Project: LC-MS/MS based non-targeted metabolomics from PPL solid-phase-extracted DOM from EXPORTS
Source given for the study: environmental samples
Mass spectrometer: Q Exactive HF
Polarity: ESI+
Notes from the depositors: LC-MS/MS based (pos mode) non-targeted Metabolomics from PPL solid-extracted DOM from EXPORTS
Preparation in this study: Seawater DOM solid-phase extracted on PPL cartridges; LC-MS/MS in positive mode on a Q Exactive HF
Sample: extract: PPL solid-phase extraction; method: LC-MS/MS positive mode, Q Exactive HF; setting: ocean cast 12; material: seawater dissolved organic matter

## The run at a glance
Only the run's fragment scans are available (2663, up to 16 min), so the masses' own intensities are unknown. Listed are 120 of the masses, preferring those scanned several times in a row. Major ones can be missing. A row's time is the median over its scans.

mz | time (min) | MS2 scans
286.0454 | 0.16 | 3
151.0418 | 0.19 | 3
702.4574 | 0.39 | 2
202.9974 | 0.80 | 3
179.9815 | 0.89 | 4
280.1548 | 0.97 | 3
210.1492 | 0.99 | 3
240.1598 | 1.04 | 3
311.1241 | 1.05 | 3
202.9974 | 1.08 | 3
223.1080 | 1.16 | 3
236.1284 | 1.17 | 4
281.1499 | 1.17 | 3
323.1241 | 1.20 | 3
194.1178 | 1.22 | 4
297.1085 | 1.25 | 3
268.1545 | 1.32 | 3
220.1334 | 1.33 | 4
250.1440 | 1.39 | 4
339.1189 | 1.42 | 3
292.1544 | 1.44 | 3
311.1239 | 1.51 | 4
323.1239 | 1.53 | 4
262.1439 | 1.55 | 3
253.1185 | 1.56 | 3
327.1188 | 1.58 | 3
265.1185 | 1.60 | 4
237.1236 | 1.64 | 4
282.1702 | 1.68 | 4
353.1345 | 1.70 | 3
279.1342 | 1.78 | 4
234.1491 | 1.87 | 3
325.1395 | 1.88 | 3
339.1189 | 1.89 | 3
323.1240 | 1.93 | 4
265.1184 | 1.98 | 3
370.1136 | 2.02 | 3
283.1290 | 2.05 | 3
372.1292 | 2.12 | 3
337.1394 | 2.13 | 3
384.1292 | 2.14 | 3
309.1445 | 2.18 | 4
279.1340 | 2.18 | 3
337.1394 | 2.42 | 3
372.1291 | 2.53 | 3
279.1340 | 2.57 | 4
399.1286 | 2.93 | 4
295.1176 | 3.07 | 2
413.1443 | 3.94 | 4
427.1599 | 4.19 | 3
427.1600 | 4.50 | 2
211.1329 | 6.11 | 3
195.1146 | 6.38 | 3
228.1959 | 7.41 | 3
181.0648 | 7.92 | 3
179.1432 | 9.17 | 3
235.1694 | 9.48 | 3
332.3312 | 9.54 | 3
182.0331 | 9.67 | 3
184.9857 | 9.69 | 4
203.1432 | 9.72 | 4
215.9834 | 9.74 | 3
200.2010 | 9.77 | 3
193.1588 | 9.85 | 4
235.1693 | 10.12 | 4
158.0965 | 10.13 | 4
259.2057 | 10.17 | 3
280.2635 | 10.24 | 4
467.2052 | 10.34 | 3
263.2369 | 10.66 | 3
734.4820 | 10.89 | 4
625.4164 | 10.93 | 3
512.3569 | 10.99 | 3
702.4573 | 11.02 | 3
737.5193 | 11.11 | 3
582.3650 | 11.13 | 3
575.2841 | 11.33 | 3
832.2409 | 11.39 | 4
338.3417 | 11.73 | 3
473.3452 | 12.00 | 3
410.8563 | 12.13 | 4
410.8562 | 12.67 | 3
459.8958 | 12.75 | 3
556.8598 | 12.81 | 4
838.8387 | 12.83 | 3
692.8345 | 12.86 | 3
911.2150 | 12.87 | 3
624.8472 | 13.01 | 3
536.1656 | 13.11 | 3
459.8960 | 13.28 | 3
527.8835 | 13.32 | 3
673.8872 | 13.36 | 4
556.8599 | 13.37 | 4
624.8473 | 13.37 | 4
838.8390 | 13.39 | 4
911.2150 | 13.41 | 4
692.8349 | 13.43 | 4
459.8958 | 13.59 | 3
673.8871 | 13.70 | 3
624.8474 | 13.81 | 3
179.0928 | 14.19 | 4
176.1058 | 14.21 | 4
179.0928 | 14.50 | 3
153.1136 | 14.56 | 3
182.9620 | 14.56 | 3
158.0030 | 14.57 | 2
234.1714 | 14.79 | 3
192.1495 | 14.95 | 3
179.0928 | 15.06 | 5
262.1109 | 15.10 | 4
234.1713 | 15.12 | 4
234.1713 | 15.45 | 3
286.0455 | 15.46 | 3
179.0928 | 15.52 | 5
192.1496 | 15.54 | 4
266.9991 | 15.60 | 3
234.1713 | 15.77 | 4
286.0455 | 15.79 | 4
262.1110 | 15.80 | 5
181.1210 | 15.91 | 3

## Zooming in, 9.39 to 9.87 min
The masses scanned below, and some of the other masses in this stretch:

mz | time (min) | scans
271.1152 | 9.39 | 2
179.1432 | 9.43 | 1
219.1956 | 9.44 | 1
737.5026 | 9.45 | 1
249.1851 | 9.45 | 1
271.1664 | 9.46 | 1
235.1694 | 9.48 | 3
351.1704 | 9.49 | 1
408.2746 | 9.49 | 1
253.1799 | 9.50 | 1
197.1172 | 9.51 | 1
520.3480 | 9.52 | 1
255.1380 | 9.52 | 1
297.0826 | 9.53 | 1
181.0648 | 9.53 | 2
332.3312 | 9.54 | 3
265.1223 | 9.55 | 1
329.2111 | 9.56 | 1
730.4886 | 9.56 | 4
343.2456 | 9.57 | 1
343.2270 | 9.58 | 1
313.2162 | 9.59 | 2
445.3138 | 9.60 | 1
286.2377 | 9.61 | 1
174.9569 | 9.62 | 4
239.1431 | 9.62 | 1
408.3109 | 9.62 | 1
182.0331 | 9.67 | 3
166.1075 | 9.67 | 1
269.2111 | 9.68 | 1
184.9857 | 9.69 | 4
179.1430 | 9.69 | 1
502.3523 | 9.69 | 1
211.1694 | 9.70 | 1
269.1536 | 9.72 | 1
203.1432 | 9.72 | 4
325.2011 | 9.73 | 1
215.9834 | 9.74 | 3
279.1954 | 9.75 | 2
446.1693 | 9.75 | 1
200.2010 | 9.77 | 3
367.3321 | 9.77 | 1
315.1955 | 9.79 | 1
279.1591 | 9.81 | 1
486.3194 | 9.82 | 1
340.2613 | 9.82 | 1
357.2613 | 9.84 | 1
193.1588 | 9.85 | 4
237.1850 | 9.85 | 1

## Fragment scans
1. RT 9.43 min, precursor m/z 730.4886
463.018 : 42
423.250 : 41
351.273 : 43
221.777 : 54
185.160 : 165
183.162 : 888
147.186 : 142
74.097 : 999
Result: Low-mass fragments fit 74.097 C4H12N+. Tentative formulas, best first: C42H68NO9+ 0.45. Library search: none.

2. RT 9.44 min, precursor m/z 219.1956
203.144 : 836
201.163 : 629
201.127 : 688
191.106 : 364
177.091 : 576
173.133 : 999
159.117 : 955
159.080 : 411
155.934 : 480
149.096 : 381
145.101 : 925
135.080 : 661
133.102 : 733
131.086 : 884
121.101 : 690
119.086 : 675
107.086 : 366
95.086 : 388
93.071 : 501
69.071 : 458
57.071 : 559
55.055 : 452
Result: Ion C12H27O3+, likely [M+H]+ of C12H26O3; structure open.

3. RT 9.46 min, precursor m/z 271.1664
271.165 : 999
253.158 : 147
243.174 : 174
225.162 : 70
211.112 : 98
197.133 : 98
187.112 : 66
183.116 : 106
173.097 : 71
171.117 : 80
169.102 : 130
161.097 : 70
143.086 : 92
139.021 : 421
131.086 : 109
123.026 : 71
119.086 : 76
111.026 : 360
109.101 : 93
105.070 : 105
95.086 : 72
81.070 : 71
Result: Mass differences fit CH2O2 to 225.162. Low-mass fragments fit 131.086 C10H11+, 119.086 C9H11+, 109.101 C8H13+, 105.070 C8H9+, 95.086 C7H11+, 81.070 C6H9+. Formula: undetermined. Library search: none.

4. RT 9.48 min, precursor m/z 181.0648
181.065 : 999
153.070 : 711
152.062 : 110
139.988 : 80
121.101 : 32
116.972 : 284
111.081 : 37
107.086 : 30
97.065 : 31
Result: The ion is C13H9O+. A better scan would help confirm this. Confidence 0.94.
Peak formulas, by exact mass:
  152.062: C12H8+•
  153.070: C12H9+ (CO lost)
  181.065: C13H9O+ precursor
Ranked candidates:
  Fluorenone, O=C1c2ccccc2-c2ccccc21 as [M+H]+, p=22%
  2-phenylbenzoic acid, O=C(O)c1ccccc1-c1ccccc1 as [M+H-H2O]+, p=3%
  other, p=75%

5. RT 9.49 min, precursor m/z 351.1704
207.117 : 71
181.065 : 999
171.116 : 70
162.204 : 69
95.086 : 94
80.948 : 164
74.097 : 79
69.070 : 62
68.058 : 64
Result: The ion is C21H23N2O3+. Confidence 0.98.
Peak formulas, by exact mass:
  69.070: C5H9+
  74.097: C4H12N+
  95.086: C7H11+
  181.065: C13H9O+ (C8H14N2O2 lost)
  207.117: C16H15+ (C5H8N2O3 lost)

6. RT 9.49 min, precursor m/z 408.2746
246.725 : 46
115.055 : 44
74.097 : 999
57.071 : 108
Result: Tentative composition C23H38NO5+. Confidence 0.83.
Peak formulas, by exact mass:
  57.071: C4H9+
  74.097: C4H12N+
  115.055: C9H7+

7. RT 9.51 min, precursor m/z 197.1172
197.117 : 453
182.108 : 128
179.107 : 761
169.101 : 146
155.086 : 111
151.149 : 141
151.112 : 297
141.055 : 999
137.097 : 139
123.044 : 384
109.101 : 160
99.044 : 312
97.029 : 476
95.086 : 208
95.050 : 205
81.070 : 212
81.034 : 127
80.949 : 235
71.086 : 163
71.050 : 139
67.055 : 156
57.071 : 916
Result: Ion C11H17O3+, likely [M+H]+ of C11H16O3; structure open. Confidence 0.80.
Peak formulas, by exact mass:
  57.071: C4H9+ (C7H8O3 lost)
  67.055: C5H7+ (C6H10O3 lost)
  71.050: C4H7O+ (C7H10O2 lost)
  71.086: C5H11+ (C6H6O3 lost)
  81.034: C5H5O+ (C6H12O2 lost)
  81.070: C6H9+ (C5H8O3 lost)
  95.050: C6H7O+ (C5H10O2 lost)
  95.086: C7H11+ (C4H6O3 lost)
  97.029: C5H5O2+ (C6H12O lost)
  99.044: C5H7O2+ (C6H10O lost)
  109.101: C8H13+ (C3H4O3 lost)
  123.044: C7H7O2+ (C4H10O lost)
  137.097: C9H13O+ (C2H4O2 lost)
  141.055: C7H9O3+ (C4H8 lost)
  151.112: C10H15O+ (CH2O2 lost)
  179.107: C11H15O2+ (H2O lost)
  197.117: C11H17O3+ precursor

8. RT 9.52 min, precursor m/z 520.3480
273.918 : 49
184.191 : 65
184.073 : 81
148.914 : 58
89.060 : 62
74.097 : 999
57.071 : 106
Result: Tentative composition C26H50NO9+. Confidence 0.81.
Peak formulas, by exact mass:
  57.071: C4H9+
  89.060: C4H9O2+

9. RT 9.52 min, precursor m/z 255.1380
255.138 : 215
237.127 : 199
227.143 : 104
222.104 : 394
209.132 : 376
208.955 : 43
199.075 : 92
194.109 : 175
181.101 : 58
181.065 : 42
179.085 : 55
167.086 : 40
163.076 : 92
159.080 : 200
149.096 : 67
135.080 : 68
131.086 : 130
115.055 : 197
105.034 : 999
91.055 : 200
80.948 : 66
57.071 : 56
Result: Ion C17H19O2+, likely [M+H]+ of C17H18O2; structure open. Confidence 0.87.
Peak formulas, by exact mass:
  57.071: C4H9+ (C13H10O2 lost)
  91.055: C7H7+ (C10H12O2 lost)
  105.034: C7H5O+ (C10H14O lost)
  115.055: C9H7+ (C8H12O2 lost)
  131.086: C10H11+ (C7H8O2 lost)
  135.080: C9H11O+ (C8H8O lost)
  149.096: C10H13O+ (C7H6O lost)
  159.080: C11H11O+ (C6H8O lost)
  163.076: C10H11O2+ (C7H8 lost)
  167.086: C13H11+ (C4H8O2 lost)
  179.085: C14H11+ (C3H8O2 lost)
  181.065: C13H9O+ (C4H10O lost)
  181.101: C14H13+ (C3H6O2 lost)
  194.109: C15H14+•
  199.075: C13H11O2+ (C4H8 lost)
  209.132: C16H17+ (CH2O2 lost)
  222.104: C16H14O+•
  227.143: C16H19O+ (CO lost)
  237.127: C17H17O+ (H2O lost)
  255.138: C17H19O2+ precursor

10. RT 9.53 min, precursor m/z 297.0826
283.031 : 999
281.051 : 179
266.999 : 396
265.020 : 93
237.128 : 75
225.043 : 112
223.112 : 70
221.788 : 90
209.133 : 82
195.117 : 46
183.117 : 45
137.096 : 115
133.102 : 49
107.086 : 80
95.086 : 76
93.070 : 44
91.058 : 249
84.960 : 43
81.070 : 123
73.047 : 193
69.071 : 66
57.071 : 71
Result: Low-mass fragments fit 95.086 C7H11+, 81.070 C6H9+, 69.071 C5H9+. Formula: undetermined. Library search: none.

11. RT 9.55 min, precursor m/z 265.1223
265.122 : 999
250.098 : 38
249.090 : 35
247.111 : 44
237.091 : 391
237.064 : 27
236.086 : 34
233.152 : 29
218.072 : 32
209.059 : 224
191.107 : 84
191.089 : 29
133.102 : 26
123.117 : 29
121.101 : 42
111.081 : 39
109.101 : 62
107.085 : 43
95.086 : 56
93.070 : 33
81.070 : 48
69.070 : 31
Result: Ion C18H17O2+, likely [M+H]+ of C18H16O2; structure open. Confidence 0.82.
Peak formulas, by exact mass:
  69.070: C5H9+ (C13H8O2 lost)
  81.070: C6H9+ (C12H8O2 lost)
  93.070: C7H9+ (C11H8O2 lost)
  95.086: C7H11+ (C11H6O2 lost)
  107.085: C8H11+ (C10H6O2 lost)
  111.081: C7H11O+ (C11H6O lost)
  133.102: C10H13+ (C8H4O2 lost)
  209.059: C14H9O2+ (C4H8 lost)
  237.091: C16H13O2+ (C2H4 lost)
  265.122: C18H17O2+ precursor
Ranked candidates for C18H16O2 [M+H]+:
  1,2-diethylanthracene-9,10-dione, CCc1ccc2c(c1CC)C(=O)c1ccccc1C2=O, p=6%
  1,3-diethylanthracene-9,10-dione, CCc1cc(CC)c2c(c1)C(=O)c1ccccc1C2=O, p=4%
  2,3-diethylanthracene-9,10-dione, CCc1cc2c(cc1CC)C(=O)c1ccccc1C2=O, p=4%
  other, p=86%

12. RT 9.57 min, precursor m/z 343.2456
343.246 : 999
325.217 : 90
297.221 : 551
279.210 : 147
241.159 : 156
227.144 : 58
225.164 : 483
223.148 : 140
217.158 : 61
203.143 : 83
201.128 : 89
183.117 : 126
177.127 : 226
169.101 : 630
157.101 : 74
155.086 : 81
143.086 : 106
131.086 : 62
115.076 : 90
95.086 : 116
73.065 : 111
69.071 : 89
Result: The ion is C17H36NaO5+. Another ion of the same compound would help confirm this.

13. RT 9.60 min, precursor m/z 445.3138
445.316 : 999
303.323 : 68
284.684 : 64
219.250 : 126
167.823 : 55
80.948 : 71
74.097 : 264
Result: The ion is C22H46NaO7+. Another ion of the same compound would help confirm this.

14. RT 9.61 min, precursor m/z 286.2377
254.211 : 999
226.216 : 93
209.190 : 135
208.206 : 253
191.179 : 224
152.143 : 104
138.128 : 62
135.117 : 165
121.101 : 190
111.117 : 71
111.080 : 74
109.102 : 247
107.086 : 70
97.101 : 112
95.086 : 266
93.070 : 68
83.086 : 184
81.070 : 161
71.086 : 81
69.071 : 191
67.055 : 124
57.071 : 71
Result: Ion C16H32NO3+, likely [M+H]+ of C16H31NO3; structure open. Confidence 0.96.
Peak formulas, by exact mass:
  57.071: C4H9+
  67.055: C5H7+
  69.071: C5H9+
  71.086: C5H11+
  81.070: C6H9+
  83.086: C6H11+
  93.070: C7H9+
  95.086: C7H11+ (C9H21NO3 lost)
  97.101: C7H13+ (C9H19NO3 lost)
  107.086: C8H11+
  109.102: C8H13+ (C8H19NO3 lost)
  111.080: C7H11O+ (C9H21NO2 lost)
  111.117: C8H15+ (C8H17NO3 lost)
  121.101: C9H13+
  135.117: C10H15+
  138.128: C9H16N+ (C7H16O3 lost)
  152.143: C10H18N+ (C6H14O3 lost)
  208.206: C14H26N+ (C2H6O3 lost)
  209.190: C14H25O+ (C2H7NO2 lost)
  254.211: C15H28NO2+ (CH4O lost)

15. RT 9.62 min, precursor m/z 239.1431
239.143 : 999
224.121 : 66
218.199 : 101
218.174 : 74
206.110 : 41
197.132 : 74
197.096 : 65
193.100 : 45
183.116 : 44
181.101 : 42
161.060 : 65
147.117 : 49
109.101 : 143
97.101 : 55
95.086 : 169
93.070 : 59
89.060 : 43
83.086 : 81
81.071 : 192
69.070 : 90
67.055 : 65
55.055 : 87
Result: The ion is C17H19O+. Confidence 0.98.
Peak formulas, by exact mass:
  55.055: C4H7+ (C13H12O lost)
  67.055: C5H7+ (C12H12O lost)
  69.070: C5H9+ (C12H10O lost)
  81.071: C6H9+ (C11H10O lost)
  83.086: C6H11+ (C11H8O lost)
  93.070: C7H9+ (C10H10O lost)
  95.086: C7H11+ (C10H8O lost)
  97.101: C7H13+ (C10H6O lost)
  109.101: C8H13+ (C9H6O lost)
  147.117: C11H15+ (C6H4O lost)
  181.101: C14H13+ (C3H6O lost)
  197.096: C14H13O+ (C3H6 lost)
  197.132: C15H17+ (C2H2O lost)
  206.110: C16H14+•
  224.121: C16H16O+•
  239.143: C17H19O+ precursor

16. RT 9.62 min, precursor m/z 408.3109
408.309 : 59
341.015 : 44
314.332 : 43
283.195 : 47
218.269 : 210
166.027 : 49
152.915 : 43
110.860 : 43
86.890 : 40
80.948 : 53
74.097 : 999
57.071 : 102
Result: The ion is C24H42NO4+. A better scan would help confirm this. Confidence 0.95.
Peak formulas, by exact mass:
  57.071: C4H9+
  74.097: C4H12N+
  408.309: C24H42NO4+ precursor

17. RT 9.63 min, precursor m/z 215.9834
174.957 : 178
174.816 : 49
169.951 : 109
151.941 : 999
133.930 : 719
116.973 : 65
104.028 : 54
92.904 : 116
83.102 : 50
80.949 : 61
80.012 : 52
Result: Reads as inorganic or metal-containing ion. Confidence 0.80.

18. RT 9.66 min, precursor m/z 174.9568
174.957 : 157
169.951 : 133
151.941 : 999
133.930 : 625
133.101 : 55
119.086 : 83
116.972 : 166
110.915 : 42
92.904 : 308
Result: Reads as inorganic or metal-containing ion. Confidence 0.80.

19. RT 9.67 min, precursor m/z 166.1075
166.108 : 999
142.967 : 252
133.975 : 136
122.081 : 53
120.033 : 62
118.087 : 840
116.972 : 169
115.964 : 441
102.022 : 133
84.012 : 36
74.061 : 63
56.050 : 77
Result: The ion is C6H16NO4+.

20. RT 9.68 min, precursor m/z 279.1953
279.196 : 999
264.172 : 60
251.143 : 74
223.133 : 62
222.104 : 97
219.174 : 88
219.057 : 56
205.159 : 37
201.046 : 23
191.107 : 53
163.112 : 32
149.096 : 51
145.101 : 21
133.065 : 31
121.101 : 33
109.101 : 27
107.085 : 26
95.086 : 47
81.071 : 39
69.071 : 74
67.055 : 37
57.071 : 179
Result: The ion is C17H27O3+. Confidence 0.91.
Peak formulas, by exact mass:
  57.071: C4H9+
  67.055: C5H7+
  69.071: C5H9+
  81.071: C6H9+ (C11H18O3 lost)
  95.086: C7H11+ (C10H16O3 lost)
  107.085: C8H11+ (C9H16O3 lost)
  109.101: C8H13+ (C9H14O3 lost)
  121.101: C9H13+ (C8H14O3 lost)
  133.065: C9H9O+ (C8H18O2 lost)
  145.101: C11H13+ (C6H14O3 lost)
  149.096: C10H13O+ (C7H14O2 lost)
  163.112: C11H15O+ (C6H12O2 lost)
  191.107: C12H15O2+ (C5H12O lost)
  205.159: C14H21O+ (C3H6O2 lost)
  223.133: C13H19O3+ (C4H8 lost)
  264.172: C16H24O3+•
  279.196: C17H27O3+ precursor

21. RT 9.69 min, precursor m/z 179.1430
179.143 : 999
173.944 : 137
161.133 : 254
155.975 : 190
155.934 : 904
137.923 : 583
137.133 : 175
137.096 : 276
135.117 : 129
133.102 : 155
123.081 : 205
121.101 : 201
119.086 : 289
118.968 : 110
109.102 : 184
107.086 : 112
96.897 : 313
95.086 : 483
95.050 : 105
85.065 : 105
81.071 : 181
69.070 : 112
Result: Ion C12H19O+, likely [M+H]+ of C12H18O; structure open. Confidence 0.80.
Peak formulas, by exact mass:
  69.070: C5H9+ (C7H10O lost)
  81.071: C6H9+ (C6H10O lost)
  85.065: C5H9O+ (C7H10 lost)
  95.050: C6H7O+ (C6H12 lost)
  95.086: C7H11+ (C5H8O lost)
  107.086: C8H11+ (C4H8O lost)
  109.102: C8H13+ (C4H6O lost)
  119.086: C9H11+ (C3H8O lost)
  121.101: C9H13+ (C3H6O lost)
  123.081: C8H11O+ (C4H8 lost)
  133.102: C10H13+ (C2H6O lost)
  135.117: C10H15+ (C2H4O lost)
  137.096: C9H13O+ (C3H6 lost)
  137.133: C10H17+ (C2H2O lost)
  161.133: C12H17+ (H2O lost)
  179.143: C12H19O+ precursor

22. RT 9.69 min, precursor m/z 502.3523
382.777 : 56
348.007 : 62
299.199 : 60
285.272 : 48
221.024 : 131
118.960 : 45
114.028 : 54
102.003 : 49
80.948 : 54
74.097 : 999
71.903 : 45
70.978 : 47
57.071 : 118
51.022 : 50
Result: Low-mass fragments fit 74.097 C4H12N+. Tentative formulas, best first: C30H48NO5+ 0.18. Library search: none.

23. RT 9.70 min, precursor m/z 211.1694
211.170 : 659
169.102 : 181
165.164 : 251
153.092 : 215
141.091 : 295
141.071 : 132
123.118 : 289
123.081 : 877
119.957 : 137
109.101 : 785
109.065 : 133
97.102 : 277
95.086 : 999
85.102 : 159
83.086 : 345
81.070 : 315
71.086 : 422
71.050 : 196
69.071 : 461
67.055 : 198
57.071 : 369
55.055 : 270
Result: Ion C13H23O2+, likely [M+H]+ of C13H22O2; structure open. Confidence 0.85.
Peak formulas, by exact mass:
  55.055: C4H7+ (C9H16O2 lost)
  57.071: C4H9+ (C9H14O2 lost)
  67.055: C5H7+ (C8H16O2 lost)
  69.071: C5H9+ (C8H14O2 lost)
  71.050: C4H7O+ (C9H16O lost)
  71.086: C5H11+ (C8H12O2 lost)
  81.070: C6H9+ (C7H14O2 lost)
  83.086: C6H11+ (C7H12O2 lost)
  85.102: C6H13+ (C7H10O2 lost)
  95.086: C7H11+ (C6H12O2 lost)
  97.102: C7H13+ (C6H10O2 lost)
  109.065: C7H9O+ (C6H14O lost)
  109.101: C8H13+ (C5H10O2 lost)
  123.081: C8H11O+ (C5H12O lost)
  123.118: C9H15+ (C4H8O2 lost)
  141.091: C8H13O2+ (C5H10 lost)
  153.092: C9H13O2+ (C4H10 lost)
  165.164: C12H21+ (CH2O2 lost)
  211.170: C13H23O2+ precursor

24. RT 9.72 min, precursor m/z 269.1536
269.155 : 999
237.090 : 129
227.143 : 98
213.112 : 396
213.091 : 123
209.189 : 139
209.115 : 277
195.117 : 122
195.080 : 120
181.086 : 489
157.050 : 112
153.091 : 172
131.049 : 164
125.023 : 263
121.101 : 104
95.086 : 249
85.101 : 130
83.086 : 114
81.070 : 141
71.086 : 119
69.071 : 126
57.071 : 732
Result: Tentative composition C18H21O2+. Confidence 0.81.
Peak formulas, by exact mass:
  57.071: C4H9+
  69.071: C5H9+
  71.086: C5H11+ (C13H10O2 lost)
  81.070: C6H9+ (C12H12O2 lost)
  83.086: C6H11+ (C12H10O2 lost)
  85.101: C6H13+ (C12H8O2 lost)
  95.086: C7H11+ (C11H10O2 lost)
  121.101: C9H13+ (C9H8O2 lost)
  131.049: C9H7O+ (C9H14O lost)
  153.091: C9H13O2+ (C9H8 lost)
  195.080: C14H11O+ (C4H10O lost)
  195.117: C15H15+ (C3H6O2 lost)
  213.091: C14H13O2+ (C4H8 lost)
  269.155: C18H21O2+ precursor

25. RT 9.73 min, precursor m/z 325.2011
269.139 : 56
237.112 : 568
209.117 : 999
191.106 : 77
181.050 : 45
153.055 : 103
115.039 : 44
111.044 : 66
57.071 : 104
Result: Ion C18H29O5+, likely [M+H]+ of C18H28O5; structure open. Confidence 0.83.
Peak formulas, by exact mass:
  57.071: C4H9+
  111.044: C6H7O2+
  115.039: C5H7O3+
  153.055: C8H9O3+ (C10H20O2 lost)
  181.050: C9H9O4+ (C9H20O lost)
  191.106: C12H15O2+ (C6H14O3 lost)
  209.117: C12H17O3+ (C6H12O2 lost)
  237.112: C13H17O4+ (C5H12O lost)
  269.139: C14H21O5+ (C4H8 lost)

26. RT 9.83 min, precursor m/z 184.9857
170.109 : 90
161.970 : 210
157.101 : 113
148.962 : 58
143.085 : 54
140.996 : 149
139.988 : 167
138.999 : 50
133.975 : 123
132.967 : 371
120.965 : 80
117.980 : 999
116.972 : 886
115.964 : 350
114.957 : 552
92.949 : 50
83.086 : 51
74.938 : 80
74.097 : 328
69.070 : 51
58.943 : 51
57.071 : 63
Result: Reads as inorganic or metal-containing ion. Confidence 0.80.

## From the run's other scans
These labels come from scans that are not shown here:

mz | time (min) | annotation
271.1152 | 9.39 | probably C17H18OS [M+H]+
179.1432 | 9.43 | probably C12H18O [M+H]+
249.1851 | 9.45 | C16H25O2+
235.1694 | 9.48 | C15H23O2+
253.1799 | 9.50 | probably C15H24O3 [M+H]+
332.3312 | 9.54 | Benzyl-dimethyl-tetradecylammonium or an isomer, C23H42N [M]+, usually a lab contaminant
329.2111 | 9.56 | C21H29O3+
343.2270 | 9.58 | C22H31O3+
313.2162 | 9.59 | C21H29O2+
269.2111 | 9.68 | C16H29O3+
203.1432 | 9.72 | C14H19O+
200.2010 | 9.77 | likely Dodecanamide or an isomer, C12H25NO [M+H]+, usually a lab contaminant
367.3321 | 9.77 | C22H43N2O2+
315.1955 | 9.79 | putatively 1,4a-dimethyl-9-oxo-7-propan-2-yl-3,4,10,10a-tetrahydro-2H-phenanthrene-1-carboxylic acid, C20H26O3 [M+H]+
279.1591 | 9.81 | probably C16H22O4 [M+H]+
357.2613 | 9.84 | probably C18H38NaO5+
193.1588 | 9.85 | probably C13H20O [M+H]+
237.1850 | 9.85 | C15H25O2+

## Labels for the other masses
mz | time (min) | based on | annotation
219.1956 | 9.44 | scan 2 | probably C12H26O3 [M+H]+
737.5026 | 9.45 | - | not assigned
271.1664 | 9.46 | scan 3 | not assigned
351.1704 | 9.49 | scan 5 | C21H23N2O3+
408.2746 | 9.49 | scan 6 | tentatively C23H38NO5+
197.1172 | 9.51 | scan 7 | probably C11H16O3 [M+H]+
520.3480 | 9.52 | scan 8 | tentatively C26H50NO9+
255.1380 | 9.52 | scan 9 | probably C17H18O2 [M+H]+
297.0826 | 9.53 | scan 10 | not assigned
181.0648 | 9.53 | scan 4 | probably C13H9O+
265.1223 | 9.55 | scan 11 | probably C18H16O2 [M+H]+
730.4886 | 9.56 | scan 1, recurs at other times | not assigned (perhaps background, or a peak's tail)
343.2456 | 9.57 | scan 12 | probably C17H36NaO5+
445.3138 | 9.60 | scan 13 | probably C22H46NaO7+
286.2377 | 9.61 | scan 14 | probably C16H31NO3 [M+H]+
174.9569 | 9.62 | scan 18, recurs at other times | probably an inorganic or metal-containing ion (perhaps background, or a peak's tail)
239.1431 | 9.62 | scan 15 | C17H19O+
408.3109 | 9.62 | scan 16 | probably C24H42NO4+
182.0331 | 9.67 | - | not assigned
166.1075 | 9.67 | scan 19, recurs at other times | probably C6H16NO4+ (perhaps background, or a peak's tail)
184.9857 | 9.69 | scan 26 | probably an inorganic or metal-containing ion
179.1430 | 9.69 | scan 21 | probably C12H18O [M+H]+
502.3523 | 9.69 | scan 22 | not assigned
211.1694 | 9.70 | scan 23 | probably C13H22O2 [M+H]+
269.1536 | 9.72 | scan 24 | tentatively C18H21O2+
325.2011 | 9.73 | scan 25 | probably C18H28O5 [M+H]+
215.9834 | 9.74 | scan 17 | probably an inorganic or metal-containing ion
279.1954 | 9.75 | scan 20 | C17H27O3+
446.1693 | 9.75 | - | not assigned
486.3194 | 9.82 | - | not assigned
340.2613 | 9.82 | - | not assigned